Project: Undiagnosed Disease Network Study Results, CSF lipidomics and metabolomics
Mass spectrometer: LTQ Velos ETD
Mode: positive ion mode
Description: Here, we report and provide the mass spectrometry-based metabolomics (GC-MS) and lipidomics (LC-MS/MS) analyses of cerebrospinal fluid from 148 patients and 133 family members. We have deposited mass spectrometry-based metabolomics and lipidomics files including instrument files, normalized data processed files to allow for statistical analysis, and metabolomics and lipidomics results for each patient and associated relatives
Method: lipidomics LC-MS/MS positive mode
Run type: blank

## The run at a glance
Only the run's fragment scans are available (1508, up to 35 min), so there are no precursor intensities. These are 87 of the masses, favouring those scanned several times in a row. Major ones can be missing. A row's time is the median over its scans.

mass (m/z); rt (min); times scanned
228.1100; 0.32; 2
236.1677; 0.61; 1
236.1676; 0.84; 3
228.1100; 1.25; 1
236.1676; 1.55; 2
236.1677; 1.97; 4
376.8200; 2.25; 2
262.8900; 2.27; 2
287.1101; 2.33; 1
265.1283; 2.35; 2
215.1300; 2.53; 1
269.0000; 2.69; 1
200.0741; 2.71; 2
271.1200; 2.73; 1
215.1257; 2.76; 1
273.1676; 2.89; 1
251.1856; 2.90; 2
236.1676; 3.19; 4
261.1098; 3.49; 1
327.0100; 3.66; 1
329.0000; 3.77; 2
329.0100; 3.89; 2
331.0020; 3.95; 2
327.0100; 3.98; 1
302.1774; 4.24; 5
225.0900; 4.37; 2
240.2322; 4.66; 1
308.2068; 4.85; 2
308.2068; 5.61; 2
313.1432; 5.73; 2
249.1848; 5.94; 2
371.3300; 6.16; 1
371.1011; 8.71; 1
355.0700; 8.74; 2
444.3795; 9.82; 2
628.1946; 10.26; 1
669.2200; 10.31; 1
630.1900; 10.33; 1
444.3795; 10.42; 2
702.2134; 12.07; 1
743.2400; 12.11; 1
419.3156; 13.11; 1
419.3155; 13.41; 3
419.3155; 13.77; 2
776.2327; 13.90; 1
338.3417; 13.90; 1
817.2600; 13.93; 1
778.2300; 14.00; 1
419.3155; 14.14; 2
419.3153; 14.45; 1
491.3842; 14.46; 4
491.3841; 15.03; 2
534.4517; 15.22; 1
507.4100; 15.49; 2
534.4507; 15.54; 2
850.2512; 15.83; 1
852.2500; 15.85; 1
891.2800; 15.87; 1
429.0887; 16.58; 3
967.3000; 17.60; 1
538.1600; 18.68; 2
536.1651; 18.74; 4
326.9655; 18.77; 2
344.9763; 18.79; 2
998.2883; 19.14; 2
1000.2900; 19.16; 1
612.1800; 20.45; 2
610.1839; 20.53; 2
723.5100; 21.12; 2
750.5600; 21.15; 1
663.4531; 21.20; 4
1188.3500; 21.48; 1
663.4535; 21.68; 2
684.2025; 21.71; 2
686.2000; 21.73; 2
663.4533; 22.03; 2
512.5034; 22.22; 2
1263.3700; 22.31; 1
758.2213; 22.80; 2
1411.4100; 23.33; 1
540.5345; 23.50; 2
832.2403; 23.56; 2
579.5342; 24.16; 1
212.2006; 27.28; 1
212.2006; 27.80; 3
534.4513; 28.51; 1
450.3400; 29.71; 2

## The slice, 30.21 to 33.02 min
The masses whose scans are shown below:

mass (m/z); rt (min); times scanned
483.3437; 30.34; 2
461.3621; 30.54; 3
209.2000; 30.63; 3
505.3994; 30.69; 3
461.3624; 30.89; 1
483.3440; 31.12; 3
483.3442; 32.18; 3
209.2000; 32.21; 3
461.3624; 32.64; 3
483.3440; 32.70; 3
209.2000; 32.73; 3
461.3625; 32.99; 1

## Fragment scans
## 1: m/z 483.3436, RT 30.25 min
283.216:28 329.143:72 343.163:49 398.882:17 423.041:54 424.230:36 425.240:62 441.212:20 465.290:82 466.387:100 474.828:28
Ion formula probably C29H48NaO4+. This ion alone may not settle the call.

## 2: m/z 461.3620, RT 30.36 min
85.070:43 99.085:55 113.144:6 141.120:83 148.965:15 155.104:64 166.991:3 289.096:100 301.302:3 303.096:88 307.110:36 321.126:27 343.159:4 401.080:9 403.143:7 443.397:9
Ion formula probably C29H49O4+. This ion alone may not settle the call. Some main peaks are unassigned, so the spectrum may be mixed.

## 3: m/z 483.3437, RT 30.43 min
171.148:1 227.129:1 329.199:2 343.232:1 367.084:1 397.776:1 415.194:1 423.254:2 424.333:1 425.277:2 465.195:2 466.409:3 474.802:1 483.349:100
Ion formula probably C29H48NaO4+. This ion alone may not settle the call.

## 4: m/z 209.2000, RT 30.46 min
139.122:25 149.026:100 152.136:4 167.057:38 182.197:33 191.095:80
Ion formula probably C13H25N2+. A better scan would help confirm this. Some main peaks are unassigned, so the spectrum may be mixed.

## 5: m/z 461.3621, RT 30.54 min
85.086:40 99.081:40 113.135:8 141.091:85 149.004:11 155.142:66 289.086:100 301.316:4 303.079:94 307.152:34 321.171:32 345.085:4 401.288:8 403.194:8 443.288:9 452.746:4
Ion formula probably C29H49O4+. This ion alone may not settle the call. Some main peaks are unassigned, so the spectrum may be mixed.

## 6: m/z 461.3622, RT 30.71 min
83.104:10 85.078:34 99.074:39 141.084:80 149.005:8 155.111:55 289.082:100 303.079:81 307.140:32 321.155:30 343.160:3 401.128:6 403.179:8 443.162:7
Ion formula probably C29H49O4+. This ion alone may not settle the call. Some main peaks are unassigned, so the spectrum may be mixed.

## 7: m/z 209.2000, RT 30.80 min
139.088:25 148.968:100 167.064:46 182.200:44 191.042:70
Ion formula probably C13H25N2+. A better scan would help confirm this. Some main peaks are unassigned, so the spectrum may be mixed.

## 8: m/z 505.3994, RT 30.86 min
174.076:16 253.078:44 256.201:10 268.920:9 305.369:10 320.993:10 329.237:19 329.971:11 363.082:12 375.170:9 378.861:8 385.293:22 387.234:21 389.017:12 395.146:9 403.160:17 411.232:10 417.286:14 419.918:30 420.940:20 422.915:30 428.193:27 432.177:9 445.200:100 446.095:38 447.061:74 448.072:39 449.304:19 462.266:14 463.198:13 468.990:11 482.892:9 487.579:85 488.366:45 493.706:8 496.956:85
Ion formula probably C30H53N2O4+. A better scan would help confirm this. Some main peaks are unassigned, so the spectrum may be mixed.

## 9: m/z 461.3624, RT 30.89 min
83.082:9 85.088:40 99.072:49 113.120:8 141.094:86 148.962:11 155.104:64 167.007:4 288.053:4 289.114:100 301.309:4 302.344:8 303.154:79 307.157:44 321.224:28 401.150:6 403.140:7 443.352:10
Ion formula probably C29H49O4+. This ion alone may not settle the call. Some main peaks are unassigned, so the spectrum may be mixed.

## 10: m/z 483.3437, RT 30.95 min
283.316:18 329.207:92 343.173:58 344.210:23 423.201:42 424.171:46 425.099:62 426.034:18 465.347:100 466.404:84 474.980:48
Ion formula probably C29H48NaO4+. This ion alone may not settle the call.

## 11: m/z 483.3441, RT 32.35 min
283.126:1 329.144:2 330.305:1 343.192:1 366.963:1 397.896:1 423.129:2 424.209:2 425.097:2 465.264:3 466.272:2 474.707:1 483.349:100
Ion formula probably C29H48NaO4+. This ion alone may not settle the call.

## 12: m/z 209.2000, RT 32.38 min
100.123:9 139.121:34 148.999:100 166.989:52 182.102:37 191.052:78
Ion formula probably C13H25N2+. A better scan would help confirm this. Some main peaks are unassigned, so the spectrum may be mixed.

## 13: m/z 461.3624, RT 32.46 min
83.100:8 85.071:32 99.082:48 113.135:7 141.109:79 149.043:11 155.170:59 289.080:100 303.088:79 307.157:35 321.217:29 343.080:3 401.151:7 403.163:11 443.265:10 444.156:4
Ion formula probably C29H49O4+. This ion alone may not settle the call. Some main peaks are unassigned, so the spectrum may be mixed.

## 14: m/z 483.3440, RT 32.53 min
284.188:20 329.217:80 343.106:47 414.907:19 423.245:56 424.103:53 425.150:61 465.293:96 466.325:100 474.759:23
Ion formula probably C29H48NaO4+. This ion alone may not settle the call.

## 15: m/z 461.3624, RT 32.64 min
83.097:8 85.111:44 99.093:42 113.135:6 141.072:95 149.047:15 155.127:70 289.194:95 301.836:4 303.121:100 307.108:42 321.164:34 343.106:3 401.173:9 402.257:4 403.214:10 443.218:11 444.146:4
Ion formula probably C29H49O4+. This ion alone may not settle the call. Some main peaks are unassigned, so the spectrum may be mixed.

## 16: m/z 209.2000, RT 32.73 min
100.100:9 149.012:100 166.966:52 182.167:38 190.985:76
Likely siloxane background ion. A better scan would help confirm this.

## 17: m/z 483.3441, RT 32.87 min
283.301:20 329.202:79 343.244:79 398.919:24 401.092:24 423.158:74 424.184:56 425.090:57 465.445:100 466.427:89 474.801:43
Ion formula probably C29H48NaO4+. This ion alone may not settle the call.

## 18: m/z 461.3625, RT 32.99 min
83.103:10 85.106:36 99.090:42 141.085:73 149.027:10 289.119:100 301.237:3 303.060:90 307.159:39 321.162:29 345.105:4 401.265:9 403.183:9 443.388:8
Ion formula probably C29H49O4+. This ion alone may not settle the call. Some main peaks are unassigned, so the spectrum may be mixed.

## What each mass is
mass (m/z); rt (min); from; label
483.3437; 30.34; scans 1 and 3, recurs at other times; tentatively C29H48NaO4+ (perhaps background, or a peak's tail)
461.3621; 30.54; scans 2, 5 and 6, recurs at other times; tentatively C29H49O4+ (the spectrum may be mixed) (perhaps background, or a peak's tail)
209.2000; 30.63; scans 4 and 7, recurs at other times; tentatively C13H25N2+ (the spectrum may be mixed) (perhaps background, or a peak's tail)
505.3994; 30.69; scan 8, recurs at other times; tentatively C30H53N2O4+ (the spectrum may be mixed) (perhaps background, or a peak's tail)
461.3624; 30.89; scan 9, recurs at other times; tentatively C29H49O4+ (the spectrum may be mixed) (perhaps background, or a peak's tail)
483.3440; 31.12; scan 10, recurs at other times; tentatively C29H48NaO4+ (perhaps background, or a peak's tail)
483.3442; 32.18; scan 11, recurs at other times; tentatively C29H48NaO4+ (perhaps background, or a peak's tail)
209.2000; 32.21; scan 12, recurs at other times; tentatively C13H25N2+ (the spectrum may be mixed) (perhaps background, or a peak's tail)
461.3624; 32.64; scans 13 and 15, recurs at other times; tentatively C29H49O4+ (the spectrum may be mixed) (perhaps background, or a peak's tail)
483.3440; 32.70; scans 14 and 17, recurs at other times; tentatively C29H48NaO4+ (perhaps background, or a peak's tail)
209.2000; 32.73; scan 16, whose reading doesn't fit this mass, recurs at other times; unlabelled (perhaps background, or a peak's tail)
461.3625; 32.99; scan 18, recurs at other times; tentatively C29H49O4+ (the spectrum may be mixed) (perhaps background, or a peak's tail)